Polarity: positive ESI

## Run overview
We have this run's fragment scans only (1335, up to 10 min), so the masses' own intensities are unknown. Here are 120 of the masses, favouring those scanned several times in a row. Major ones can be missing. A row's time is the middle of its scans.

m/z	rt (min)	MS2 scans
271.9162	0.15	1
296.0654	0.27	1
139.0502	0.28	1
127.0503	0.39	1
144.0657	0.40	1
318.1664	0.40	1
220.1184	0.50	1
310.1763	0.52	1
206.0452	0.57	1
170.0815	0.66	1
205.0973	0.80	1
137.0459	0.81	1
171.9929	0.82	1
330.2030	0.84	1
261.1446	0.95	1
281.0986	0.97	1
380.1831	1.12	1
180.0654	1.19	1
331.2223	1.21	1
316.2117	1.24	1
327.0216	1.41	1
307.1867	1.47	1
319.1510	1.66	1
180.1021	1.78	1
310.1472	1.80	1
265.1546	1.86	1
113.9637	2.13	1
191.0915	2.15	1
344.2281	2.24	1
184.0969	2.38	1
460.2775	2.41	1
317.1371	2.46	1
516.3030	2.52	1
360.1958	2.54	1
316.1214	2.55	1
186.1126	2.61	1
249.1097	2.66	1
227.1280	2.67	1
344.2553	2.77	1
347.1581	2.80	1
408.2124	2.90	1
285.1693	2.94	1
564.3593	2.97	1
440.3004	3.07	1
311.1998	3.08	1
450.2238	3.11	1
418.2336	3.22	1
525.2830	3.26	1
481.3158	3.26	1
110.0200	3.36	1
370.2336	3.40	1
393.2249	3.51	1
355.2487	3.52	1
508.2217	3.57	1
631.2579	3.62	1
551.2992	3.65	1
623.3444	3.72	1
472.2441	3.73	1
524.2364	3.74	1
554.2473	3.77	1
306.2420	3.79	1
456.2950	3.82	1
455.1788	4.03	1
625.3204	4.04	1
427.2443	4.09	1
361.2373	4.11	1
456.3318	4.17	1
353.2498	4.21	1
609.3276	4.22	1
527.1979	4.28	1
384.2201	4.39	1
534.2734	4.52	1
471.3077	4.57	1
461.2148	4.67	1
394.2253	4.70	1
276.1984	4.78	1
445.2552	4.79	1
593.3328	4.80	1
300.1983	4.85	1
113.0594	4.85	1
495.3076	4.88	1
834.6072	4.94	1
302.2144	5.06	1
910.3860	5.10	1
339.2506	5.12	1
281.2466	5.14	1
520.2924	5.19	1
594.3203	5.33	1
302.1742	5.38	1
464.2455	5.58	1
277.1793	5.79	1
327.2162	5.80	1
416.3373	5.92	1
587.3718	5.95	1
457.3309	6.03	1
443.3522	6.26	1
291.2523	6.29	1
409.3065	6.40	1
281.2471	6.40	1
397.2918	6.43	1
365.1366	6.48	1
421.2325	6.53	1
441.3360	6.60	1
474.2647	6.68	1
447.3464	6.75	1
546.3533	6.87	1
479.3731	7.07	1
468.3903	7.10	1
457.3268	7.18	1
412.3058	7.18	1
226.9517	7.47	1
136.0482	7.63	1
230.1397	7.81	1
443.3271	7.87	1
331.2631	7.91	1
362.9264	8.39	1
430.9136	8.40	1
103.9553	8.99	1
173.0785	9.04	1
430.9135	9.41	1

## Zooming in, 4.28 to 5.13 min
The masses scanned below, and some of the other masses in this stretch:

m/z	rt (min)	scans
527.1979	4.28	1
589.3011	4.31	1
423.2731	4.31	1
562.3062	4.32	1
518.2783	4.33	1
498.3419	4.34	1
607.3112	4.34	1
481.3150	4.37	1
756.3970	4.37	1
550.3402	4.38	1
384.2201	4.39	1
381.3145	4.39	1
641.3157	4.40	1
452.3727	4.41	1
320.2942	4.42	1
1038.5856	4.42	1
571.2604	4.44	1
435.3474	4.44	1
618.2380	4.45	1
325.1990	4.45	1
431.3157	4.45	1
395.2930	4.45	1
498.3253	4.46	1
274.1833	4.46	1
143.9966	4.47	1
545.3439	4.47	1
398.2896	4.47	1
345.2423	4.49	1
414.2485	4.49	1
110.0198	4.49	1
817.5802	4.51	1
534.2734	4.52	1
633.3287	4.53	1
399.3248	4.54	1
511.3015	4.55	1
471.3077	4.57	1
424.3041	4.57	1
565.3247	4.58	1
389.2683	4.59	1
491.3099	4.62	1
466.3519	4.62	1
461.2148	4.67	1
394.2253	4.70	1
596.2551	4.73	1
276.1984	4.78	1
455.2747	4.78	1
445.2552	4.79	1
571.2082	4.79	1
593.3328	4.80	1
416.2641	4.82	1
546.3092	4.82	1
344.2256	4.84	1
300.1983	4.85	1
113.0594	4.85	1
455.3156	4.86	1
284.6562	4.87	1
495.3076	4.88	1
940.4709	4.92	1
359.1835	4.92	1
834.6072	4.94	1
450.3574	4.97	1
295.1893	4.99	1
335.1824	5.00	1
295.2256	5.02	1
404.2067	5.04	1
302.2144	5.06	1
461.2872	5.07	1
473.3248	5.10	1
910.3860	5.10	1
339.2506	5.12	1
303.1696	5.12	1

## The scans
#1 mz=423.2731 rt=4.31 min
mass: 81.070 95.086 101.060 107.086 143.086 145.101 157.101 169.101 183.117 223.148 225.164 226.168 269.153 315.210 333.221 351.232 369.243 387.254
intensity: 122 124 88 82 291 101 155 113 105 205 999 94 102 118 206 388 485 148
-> Tentative composition C24H39O6+. A better scan would help confirm this. Confidence 0.77.
Structure candidates for C24H38O6 [M+H]+, most likely first: 17% CC(CCC(=O)O)C1CCC2C3C(O)CC4CC(O)CCC4(C)C3C(=O)C(O)C12C; 7% CC(CCC(=O)O)C1CCC2C3C(=O)C(O)C4CC(O)CCC4(C)C3CC(O)C12C; 4% CC(CCC(=O)O)C1CCC2C3C(O)CC4CC(O)CCC4(C)C3CC(=O)OC12C; 72% something else
Annotated peaks: m/z 387.254 C24H35O4+ loss of 2 H2O; m/z 369.243 C24H33O3+ loss of 3 H2O; m/z 351.232 C24H31O2+; m/z 333.221 C24H29O+; m/z 225.164 C17H21+; m/z 223.148 C17H19+; m/z 183.117 C14H15+; m/z 169.101 C13H13+; m/z 157.101 C12H13+; m/z 145.101 C11H13+; m/z 143.086 C11H11+; m/z 107.086 C8H11+; m/z 101.060 C5H9O2+; m/z 95.086 C7H11+; m/z 81.070 C6H9+

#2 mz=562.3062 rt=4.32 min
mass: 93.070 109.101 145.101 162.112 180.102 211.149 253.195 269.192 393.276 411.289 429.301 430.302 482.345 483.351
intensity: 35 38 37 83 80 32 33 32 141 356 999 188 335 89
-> The ion is C27H48NO9S+. A better scan would help confirm this.

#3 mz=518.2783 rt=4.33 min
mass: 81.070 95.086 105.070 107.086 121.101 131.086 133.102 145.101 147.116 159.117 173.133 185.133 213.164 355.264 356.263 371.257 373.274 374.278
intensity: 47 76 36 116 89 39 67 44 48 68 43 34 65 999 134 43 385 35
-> Ranked ion formulas (unconfirmed): C25H44NO8S+ 0.49. Small ions: 159.117 C12H15+, 133.102 C10H13+, 121.101 C9H13+, 107.086 C8H11+, 95.086 C7H11+.

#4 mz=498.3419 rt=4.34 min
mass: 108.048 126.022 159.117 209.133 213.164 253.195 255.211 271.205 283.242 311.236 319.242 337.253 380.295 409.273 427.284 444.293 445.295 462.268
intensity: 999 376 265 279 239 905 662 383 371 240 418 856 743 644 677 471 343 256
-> The ion is C27H48NO7+. Confidence 0.92. Likely class: Steroids and steroid derivatives.
Annotated peaks: m/z 445.295 C27H41O5+ loss of 2 H2O + NH3; m/z 427.284 C27H39O4+; m/z 409.273 C27H37O3+; m/z 380.295 C26H38NO+; m/z 337.253 C24H33O+; m/z 319.242 C24H31+; m/z 271.205 C19H27O+; m/z 255.211 C19H27+; m/z 253.195 C19H25+; m/z 213.164 C16H21+; m/z 209.133 C16H17+; m/z 159.117 C12H15+

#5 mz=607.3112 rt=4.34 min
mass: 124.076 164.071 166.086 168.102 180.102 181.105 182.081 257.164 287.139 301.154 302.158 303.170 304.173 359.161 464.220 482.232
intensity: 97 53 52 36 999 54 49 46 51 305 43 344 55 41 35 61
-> Tentative composition C33H43N4O7+. Confidence 0.72.
Annotated peaks: m/z 482.232 C31H32NO4+; m/z 359.161 C19H23N2O5+; m/z 303.170 C17H23N2O3+; m/z 301.154 C17H21N2O3+; m/z 287.139 C16H19N2O3+; m/z 257.164 C16H21N2O+; m/z 182.081 C9H12NO3+; m/z 180.102 C10H14NO2+; m/z 166.086 C9H12NO2+; m/z 164.071 C9H10NO2+; m/z 124.076 C7H10NO+

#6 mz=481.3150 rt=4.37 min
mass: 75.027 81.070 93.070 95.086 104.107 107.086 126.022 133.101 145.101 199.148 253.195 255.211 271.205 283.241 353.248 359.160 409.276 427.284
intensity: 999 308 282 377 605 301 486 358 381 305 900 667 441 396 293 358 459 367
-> Tentative composition C27H45O7+. Another ion of the same compound would help confirm this. Confidence 0.88.
Annotated peaks: m/z 427.284 C27H39O4+ loss of 3 H2O; m/z 353.248 C24H33O2+; m/z 283.241 C21H31+; m/z 271.205 C19H27O+; m/z 255.211 C19H27+; m/z 253.195 C19H25+; m/z 199.148 C15H19+; m/z 145.101 C11H13+; m/z 133.101 C10H13+; m/z 107.086 C8H11+; m/z 95.086 C7H11+; m/z 93.070 C7H9+; m/z 81.070 C6H9+

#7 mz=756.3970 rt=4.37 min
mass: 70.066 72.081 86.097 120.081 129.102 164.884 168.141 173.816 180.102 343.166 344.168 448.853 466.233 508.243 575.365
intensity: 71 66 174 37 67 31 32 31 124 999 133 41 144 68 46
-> Ranked ion formulas (unconfirmed): C43H58N5O3S2+ 0.16. Small ions: 129.102 C6H13N2O+, 86.097 C5H12N+, 72.081 C4H10N+, 70.066 C4H8N+.

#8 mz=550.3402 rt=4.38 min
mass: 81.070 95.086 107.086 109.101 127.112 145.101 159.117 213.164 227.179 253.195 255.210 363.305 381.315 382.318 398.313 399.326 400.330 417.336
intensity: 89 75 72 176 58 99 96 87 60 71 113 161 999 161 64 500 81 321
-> Likely formula C27H48O8S ([M+NH4]+, ion C27H52NO8S+).

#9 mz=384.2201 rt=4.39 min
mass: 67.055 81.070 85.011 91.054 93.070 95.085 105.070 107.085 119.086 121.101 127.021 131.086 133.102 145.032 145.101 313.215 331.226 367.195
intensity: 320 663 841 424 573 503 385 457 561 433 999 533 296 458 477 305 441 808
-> Tentative composition C20H34NO4S+. Confidence 0.69.
Annotated peaks: m/z 367.195 C20H31O4S+ loss of NH3; m/z 145.101 C11H13+; m/z 145.032 C6H9O2S+; m/z 133.102 C10H13+; m/z 131.086 C10H11+; m/z 127.021 C6H7OS+; m/z 121.101 C9H13+; m/z 119.086 C9H11+; m/z 107.085 C8H11+; m/z 105.070 C8H9+; m/z 95.085 C7H11+; m/z 93.070 C7H9+; m/z 91.054 C7H7+; m/z 85.011 C4H5S+; m/z 81.070 C6H9+; m/z 67.055 C5H7+

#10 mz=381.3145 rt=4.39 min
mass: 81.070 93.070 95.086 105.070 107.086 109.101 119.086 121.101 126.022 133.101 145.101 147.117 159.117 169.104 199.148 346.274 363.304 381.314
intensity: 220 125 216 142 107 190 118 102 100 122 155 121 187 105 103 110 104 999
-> Losses from the precursor: H2O to 363.304. Small ions: 159.117 C12H15+, 147.117 C11H15+, 145.101 C11H13+, 133.101 C10H13+, 121.101 C9H13+, 119.086 C9H11+, 109.101 C8H13+, 107.086 C8H11+, 105.070 C8H9+, 95.086 C7H11+, 93.070 C7H9+, 81.070 C6H9+.

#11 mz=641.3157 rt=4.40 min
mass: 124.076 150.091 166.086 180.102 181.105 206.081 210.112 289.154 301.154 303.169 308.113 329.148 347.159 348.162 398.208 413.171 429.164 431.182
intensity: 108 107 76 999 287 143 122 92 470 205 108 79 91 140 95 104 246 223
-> Small ions: 150.091 C9H12NO+, 124.076 C7H10NO+.

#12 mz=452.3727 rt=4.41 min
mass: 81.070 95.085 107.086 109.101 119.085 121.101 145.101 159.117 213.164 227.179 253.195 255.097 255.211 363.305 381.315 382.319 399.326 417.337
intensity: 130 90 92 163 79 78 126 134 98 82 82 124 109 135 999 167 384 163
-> Likely formula C27H46O4 ([M+NH4]+, ion C27H50NO4+). Confidence 0.97. Likely class: Steroids and steroid derivatives.
Structure candidates for C27H46O4 [M+NH4]+, most likely first: 12% 3alpha,7alpha,12alpha-trihydroxy-5beta-cholestan-26-al, CC(C=O)CCCC(C)C1CCC2C3C(O)CC4CC(O)CCC4(C)C3CC(O)C12C; 4% 5-Cholestene-3beta,7alpha,12alpha,25-tetrol, CC(CCCC(C)(C)O)C1CCC2C3C(O)C=C4CC(O)CCC4(C)C3CC(O)C12C; 3% CC(CCC(O)C(C)(C)O)C1CCC2C3C(O)CC4CC(=O)CCC4(C)C3CCC12C; 81% something else
Annotated peaks: m/z 417.337 C27H45O3+ loss of H2O + NH3; m/z 399.326 C27H43O2+ loss of 2 H2O + NH3; m/z 381.315 C27H41O+; m/z 363.305 C27H39+; m/z 227.179 C17H23+; m/z 213.164 C16H21+; m/z 159.117 C12H15+; m/z 145.101 C11H13+; m/z 121.101 C9H13+; m/z 119.085 C9H11+; m/z 109.101 C8H13+; m/z 107.086 C8H11+; m/z 95.085 C7H11+; m/z 81.070 C6H9+

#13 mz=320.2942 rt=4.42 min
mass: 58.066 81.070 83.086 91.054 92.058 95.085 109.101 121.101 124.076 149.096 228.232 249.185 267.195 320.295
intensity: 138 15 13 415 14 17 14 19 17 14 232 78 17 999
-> Likely formula C21H38NO ([M]+, ion C21H38NO+). Confidence 0.92. Likely class: Benzene and substituted derivatives.
Structure candidates for C21H38NO [M]+, most likely first: 49% benzyl-(12-hydroxydodecyl)-dimethylazanium, C[N+](C)(CCCCCCCCCCCCO)Cc1ccccc1; 8% benzyl-(11-hydroxydodecyl)-dimethylazanium, CC(O)CCCCCCCCCC[N+](C)(C)Cc1ccccc1; 5% benzyl-(2-hydroxydodecyl)-dimethylazanium, CCCCCCCCCCC(O)C[N+](C)(C)Cc1ccccc1; 38% something else
Annotated peaks: m/z 320.295 C21H38NO+ precursor; m/z 228.232 C14H30NO+ loss of C7H8; m/z 124.076 C7H10NO+; m/z 121.101 C9H13+; m/z 91.054 C7H7+; m/z 58.066 C3H8N+

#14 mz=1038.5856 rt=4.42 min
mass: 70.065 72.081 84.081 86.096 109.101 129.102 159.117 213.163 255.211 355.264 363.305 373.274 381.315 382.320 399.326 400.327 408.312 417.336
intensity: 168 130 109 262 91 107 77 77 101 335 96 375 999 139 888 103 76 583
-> Tentative composition C50H88NO21+. Confidence 0.53.
Annotated peaks: m/z 417.336 C27H45O3+; m/z 408.312 C24H42NO4+; m/z 399.326 C27H43O2+; m/z 381.315 C27H41O+; m/z 373.274 C24H37O3+; m/z 363.305 C27H39+; m/z 355.264 C24H35O2+; m/z 255.211 C19H27+; m/z 213.163 C16H21+; m/z 159.117 C12H15+; m/z 109.101 C8H13+

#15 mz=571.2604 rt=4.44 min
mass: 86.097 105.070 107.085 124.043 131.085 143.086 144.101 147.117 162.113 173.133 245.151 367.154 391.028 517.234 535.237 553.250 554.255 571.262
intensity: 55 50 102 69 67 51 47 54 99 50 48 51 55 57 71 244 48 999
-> Losses from the precursor: H2O to 553.250. Small ions: 173.133 C13H17+, 162.113 C7H16NO3+, 147.117 C11H15+, 143.086 C11H11+, 131.085 C10H11+, 107.085 C8H11+, 105.070 C8H9+, 86.097 C5H12N+.

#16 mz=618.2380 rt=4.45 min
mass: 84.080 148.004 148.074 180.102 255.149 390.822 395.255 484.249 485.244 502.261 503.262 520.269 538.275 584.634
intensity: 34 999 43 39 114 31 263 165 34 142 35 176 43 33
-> [M+Na]+ of C26H45NO10S2; a weak lead is 3-Sulfocholyltaurine, CC(CCC(=O)NCCS(=O)(=O)O)C1CCC2C3C(O)CC4CC(OS(=O)(=O)O)CCC4(C)C3CC(O)C12C or something close to it. Confidence 0.51.
Structure candidates for C26H45NO10S2 [M+Na]+, most likely first: 14% 3-Sulfocholyltaurine, CC(CCC(=O)NCCS(=O)(=O)O)C1CCC2C3C(O)CC4CC(OS(=O)(=O)O)CCC4(C)C3CC(O)C12C; 9% CC(CCC(=O)NCCS(=O)(=O)O)C1CCC2C3C(OS(=O)(=O)O)CC4CC(O)CCC4(C)C3CC(O)C12C; 7% CC(CCC(=O)NCCS(=O)(=O)O)C1CCC2C3C(OS(=O)(=O)O)C(O)C4CC(O)CCC4(C)C3CCC12C; 70% something else
Annotated peaks: m/z 520.269 C26H43NNaO6S+ loss of H2O4S; m/z 502.261 C22H41NNaO10+; m/z 148.074 C7H11NNaO+

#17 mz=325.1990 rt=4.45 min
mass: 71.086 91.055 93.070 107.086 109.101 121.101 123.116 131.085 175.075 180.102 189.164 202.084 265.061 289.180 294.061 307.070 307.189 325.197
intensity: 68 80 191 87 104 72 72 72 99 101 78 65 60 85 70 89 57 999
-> Likely formula C16H30O5 ([M+Na]+, ion C16H30NaO5+). Another ion of the same compound would help confirm this. Confidence 0.85.
Annotated peaks: m/z 325.197 C16H30NaO5+ precursor; m/z 307.189 C16H28NaO4+ loss of H2O; m/z 189.164 C14H21+; m/z 131.085 C10H11+; m/z 123.116 C9H15+; m/z 121.101 C9H13+; m/z 109.101 C8H13+; m/z 107.086 C8H11+; m/z 93.070 C7H9+; m/z 91.055 C7H7+; m/z 71.086 C5H11+

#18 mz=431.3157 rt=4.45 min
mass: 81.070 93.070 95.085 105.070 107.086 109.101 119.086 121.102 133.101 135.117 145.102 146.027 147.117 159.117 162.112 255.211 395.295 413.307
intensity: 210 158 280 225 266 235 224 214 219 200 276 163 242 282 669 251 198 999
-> Likely CC(CCCC(CO)C(=O)O)C1CCC2C3C(O)CC4CC(O)CCC4(C)C3CC(O)C12C or a close isomer (C27H46O6, [M+H-2H2O]+). Confidence 0.88. Likely class: Steroids and steroid derivatives.
Structure candidates for C27H46O6 [M+H-2H2O]+, most likely first: 31% CC(CCCC(CO)C(=O)O)C1CCC2C3C(O)CC4CC(O)CCC4(C)C3CC(O)C12C; 7% CC(CCC(O)C(C)C(=O)O)C1CCC2C3C(O)CC4CC(O)CCC4(C)C3CC(O)C12C; 4% CC(CC(O)CC(C)C1CCC2C3C(O)CC4CC(O)CCC4(C)C3CC(O)C12C)C(=O)O; 58% something else
Annotated peaks: m/z 413.307 C27H41O3+ loss of H2O; m/z 395.295 C27H39O2+ loss of 2 H2O; m/z 255.211 C19H27+; m/z 159.117 C12H15+; m/z 147.117 C11H15+; m/z 145.102 C11H13+; m/z 135.117 C10H15+; m/z 133.101 C10H13+; m/z 121.102 C9H13+; m/z 119.086 C9H11+; m/z 109.101 C8H13+; m/z 107.086 C8H11+; m/z 105.070 C8H9+; m/z 95.085 C7H11+; m/z 93.070 C7H9+; m/z 81.070 C6H9+

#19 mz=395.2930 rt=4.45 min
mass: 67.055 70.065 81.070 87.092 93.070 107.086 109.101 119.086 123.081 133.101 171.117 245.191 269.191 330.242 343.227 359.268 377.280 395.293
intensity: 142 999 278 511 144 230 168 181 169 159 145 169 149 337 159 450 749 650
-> Small ions: 171.117 C13H15+, 133.101 C10H13+, 123.081 C8H11O+, 119.086 C9H11+, 109.101 C8H13+, 107.086 C8H11+, 93.070 C7H9+, 87.092 C4H11N2+, 81.070 C6H9+, 70.065 C4H8N+, 67.055 C5H7+.

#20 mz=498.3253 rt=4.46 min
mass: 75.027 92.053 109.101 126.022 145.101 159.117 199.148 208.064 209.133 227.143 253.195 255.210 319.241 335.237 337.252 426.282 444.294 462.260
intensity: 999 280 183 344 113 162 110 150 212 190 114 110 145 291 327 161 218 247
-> Likely formula C27H47NO5S ([M+H]+, ion C27H48NO5S+). Confidence 0.76.
Structure candidates for C27H47NO5S [M+H]+, most likely first: 13% CSCCNC(=O)CCC(CO)C1CCC2C3C(O)CC4CC(O)CCC4(C)C3CC(O)C12C (in silico); 4% CC(CCC(=O)NCCS(C)=O)C1CCC2C3C(O)CC4CC(O)CCC4(C)C3CC(O)C12C; 83% something else
Annotated peaks: m/z 444.294 C27H42NO2S+ loss of 3 H2O; m/z 426.282 C27H40NOS+; m/z 337.252 C24H33O+; m/z 335.237 C24H31O+; m/z 319.241 C24H31+; m/z 255.210 C19H27+; m/z 253.195 C19H25+; m/z 227.143 C16H19O+; m/z 209.133 C16H17+; m/z 208.064 C7H14NO4S+; m/z 199.148 C15H19+; m/z 159.117 C12H15+; m/z 145.101 C11H13+; m/z 126.022 C2H8NO3S+; m/z 109.101 C8H13+; m/z 92.053 C3H10NS+; m/z 75.027 C3H7S+

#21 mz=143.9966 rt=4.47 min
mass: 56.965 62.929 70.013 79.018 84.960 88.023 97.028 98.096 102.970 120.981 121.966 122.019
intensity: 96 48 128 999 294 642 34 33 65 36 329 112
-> Reads as inorganic or metal-containing ion. A better scan would help confirm this. Confidence 0.75.

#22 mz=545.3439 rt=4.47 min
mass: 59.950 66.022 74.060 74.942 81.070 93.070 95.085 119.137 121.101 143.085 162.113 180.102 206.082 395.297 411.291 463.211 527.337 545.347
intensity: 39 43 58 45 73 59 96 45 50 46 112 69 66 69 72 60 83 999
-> Tentative composition C30H50NaO7+. A better scan would help confirm this.

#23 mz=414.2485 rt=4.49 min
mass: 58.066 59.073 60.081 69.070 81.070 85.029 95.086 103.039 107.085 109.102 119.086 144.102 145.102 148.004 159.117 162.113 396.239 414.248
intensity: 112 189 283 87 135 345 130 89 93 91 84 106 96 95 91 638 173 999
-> Likely formula C21H35NO7 ([M+H]+, ion C21H36NO7+). Confidence 0.92.
Annotated peaks: m/z 414.248 C21H36NO7+ precursor; m/z 396.239 C21H34NO6+ loss of H2O; m/z 162.113 C7H16NO3+; m/z 159.117 C12H15+; m/z 145.102 C11H13+; m/z 144.102 C7H14NO2+; m/z 119.086 C9H11+; m/z 109.102 C8H13+; m/z 107.085 C8H11+; m/z 103.039 C4H7O3+; m/z 95.086 C7H11+; m/z 85.029 C4H5O2+; m/z 81.070 C6H9+; m/z 69.070 C5H9+; m/z 60.081 C3H10N+; m/z 58.066 C3H8N+

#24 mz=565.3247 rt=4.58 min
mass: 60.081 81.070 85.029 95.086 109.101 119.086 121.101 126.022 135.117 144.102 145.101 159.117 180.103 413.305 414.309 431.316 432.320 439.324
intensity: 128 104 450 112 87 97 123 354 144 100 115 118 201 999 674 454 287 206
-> Ranked ion formulas (unconfirmed): C26H50N2O9P+ 0.12. Small ions: 159.117 C12H15+, 145.101 C11H13+, 144.102 C7H14NO2+, 135.117 C10H15+, 121.101 C9H13+, 119.086 C9H11+, 109.101 C8H13+, 95.086 C7H11+, 85.029 C4H5O2+, 81.070 C6H9+, 60.081 C3H10N+.

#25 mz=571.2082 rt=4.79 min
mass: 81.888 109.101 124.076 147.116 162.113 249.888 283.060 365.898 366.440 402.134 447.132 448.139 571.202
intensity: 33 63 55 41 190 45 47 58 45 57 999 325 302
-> Ranked ion formulas (unconfirmed): C32H31N2O8+ 0.11. Small ions: 162.113 C7H16NO3+, 124.076 C7H10NO+, 109.101 C8H13+.

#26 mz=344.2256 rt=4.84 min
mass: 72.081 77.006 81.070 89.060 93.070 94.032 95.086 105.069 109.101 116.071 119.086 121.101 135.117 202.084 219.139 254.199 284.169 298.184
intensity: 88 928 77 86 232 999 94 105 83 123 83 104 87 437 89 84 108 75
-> Tentative composition C18H34NO3S+. Confidence 0.57.
Annotated peaks: m/z 298.184 C16H28NO2S+ loss of C2H6O; m/z 284.169 C15H26NO2S+ loss of C3H8O; m/z 135.117 C10H15+; m/z 121.101 C9H13+; m/z 119.086 C9H11+; m/z 116.071 C5H10NO2+; m/z 109.101 C8H13+; m/z 105.069 C8H9+; m/z 95.086 C7H11+; m/z 94.032 C2H8NOS+; m/z 93.070 C7H9+; m/z 81.070 C6H9+; m/z 77.006 C2H5OS+; m/z 72.081 C4H10N+

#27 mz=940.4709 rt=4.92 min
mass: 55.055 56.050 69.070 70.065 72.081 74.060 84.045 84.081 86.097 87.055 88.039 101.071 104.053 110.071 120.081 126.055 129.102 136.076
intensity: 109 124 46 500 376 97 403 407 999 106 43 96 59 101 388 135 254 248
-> Small ions: 136.076 C8H10NO+, 129.102 C6H13N2O+, 126.055 C6H8NO2+, 120.081 C8H10N+, 110.071 C5H8N3+, 101.071 C4H9N2O+, 87.055 C3H7N2O+, 86.097 C5H12N+, 84.081 C5H10N+, 84.045 C4H6NO+, 74.060 C3H8NO+, 72.081 C4H10N+, 70.065 C4H8N+, 56.050 C3H6N+, 55.055 C4H7+.

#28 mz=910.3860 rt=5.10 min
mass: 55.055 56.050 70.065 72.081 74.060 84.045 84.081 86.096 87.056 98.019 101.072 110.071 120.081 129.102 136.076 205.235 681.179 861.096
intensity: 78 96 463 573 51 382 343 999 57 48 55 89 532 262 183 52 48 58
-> Small ions: 136.076 C8H10NO+, 129.102 C6H13N2O+, 120.081 C8H10N+, 110.071 C5H8N3+, 101.072 C4H9N2O+, 87.056 C3H7N2O+, 86.096 C5H12N+, 84.081 C5H10N+, 84.045 C4H6NO+, 74.060 C3H8NO+, 72.081 C4H10N+, 70.065 C4H8N+, 56.050 C3H6N+, 55.055 C4H7+.

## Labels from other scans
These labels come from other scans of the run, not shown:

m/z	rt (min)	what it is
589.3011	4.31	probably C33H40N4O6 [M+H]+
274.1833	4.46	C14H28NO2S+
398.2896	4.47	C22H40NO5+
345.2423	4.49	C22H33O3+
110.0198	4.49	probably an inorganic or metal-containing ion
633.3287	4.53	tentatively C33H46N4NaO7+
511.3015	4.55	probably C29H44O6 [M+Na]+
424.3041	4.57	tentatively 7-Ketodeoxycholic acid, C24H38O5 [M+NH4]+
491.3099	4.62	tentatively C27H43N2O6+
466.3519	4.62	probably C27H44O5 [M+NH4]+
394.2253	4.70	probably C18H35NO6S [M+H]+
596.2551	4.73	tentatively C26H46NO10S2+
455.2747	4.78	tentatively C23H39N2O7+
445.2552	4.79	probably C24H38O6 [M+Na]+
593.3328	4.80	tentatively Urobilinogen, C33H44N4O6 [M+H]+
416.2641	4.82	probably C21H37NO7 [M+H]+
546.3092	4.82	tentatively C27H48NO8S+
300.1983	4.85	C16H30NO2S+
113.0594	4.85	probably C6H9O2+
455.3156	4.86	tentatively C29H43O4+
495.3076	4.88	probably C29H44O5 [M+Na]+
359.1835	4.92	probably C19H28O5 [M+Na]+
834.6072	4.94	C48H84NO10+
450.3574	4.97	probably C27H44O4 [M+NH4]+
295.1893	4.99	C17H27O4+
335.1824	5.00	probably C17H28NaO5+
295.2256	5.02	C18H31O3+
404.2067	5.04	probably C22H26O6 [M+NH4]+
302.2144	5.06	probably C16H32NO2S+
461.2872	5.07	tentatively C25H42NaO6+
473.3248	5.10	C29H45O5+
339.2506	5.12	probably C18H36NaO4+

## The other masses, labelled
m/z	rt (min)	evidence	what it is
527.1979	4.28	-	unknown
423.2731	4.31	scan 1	tentatively C24H39O6+
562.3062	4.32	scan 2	probably C27H48NO9S+
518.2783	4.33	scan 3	unknown
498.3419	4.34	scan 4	C27H48NO7+
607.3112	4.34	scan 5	tentatively C33H43N4O7+
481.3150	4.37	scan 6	tentatively C27H45O7+
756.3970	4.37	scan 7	unknown
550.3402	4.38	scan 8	probably C27H48O8S [M+NH4]+
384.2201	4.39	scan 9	tentatively C20H34NO4S+
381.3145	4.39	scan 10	unknown
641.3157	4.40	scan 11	unknown
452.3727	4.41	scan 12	probably C27H46O4 [M+NH4]+
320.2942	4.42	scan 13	probably C21H38NO [M]+
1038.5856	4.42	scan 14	tentatively C50H88NO21+
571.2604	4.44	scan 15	unknown
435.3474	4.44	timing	probably [M+H]+ of the molecule that gives 452.3727 (C27H46O4)
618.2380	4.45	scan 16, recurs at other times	tentatively 3-Sulfocholyltaurine or an isomer, C26H45NO10S2 [M+Na]+ (perhaps background, or a peak's tail)
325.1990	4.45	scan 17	probably C16H30O5 [M+Na]+
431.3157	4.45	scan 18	likely CC(CCCC(CO)C(=O)O)C1CCC2C3C(O)CC4CC(O)CCC4(C)C3CC(O)C12C or an isomer, C27H46O6 [M+H-2H2O]+
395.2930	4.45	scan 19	unknown
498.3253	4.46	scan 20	probably C27H47NO5S [M+H]+
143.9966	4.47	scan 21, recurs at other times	probably an inorganic or metal-containing ion (perhaps background, or a peak's tail)
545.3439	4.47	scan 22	tentatively C30H50NaO7+
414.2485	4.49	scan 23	probably C21H35NO7 [M+H]+
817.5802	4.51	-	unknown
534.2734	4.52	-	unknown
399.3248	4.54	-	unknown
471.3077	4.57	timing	probably [M+Na]+ of the molecule that gives 466.3519 (C27H44O5)
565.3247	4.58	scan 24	unknown
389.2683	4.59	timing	probably [M+H-H2O]+ of the molecule that gives 424.3041 (tentatively 7-Ketodeoxycholic acid)
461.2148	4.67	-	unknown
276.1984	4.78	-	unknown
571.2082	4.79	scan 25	unknown
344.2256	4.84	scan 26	tentatively C18H34NO3S+
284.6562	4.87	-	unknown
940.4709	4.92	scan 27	unknown
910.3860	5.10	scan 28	unknown
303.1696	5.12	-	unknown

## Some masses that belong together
- At 4.41 min, 2 masses probably come from one molecule, C27H46O4: 452.3727 [M+NH4]+ and 435.3474 [M+H]+.
- At 4.57 min, 2 masses probably come from one molecule, tentatively 7-Ketodeoxycholic acid (C24H38O5): 424.3041 [M+NH4]+ and 389.2683 [M+H-H2O]+.
- At 4.62 min, 2 masses probably come from one molecule, C27H44O5: 466.3519 [M+NH4]+ and 471.3077 [M+Na]+.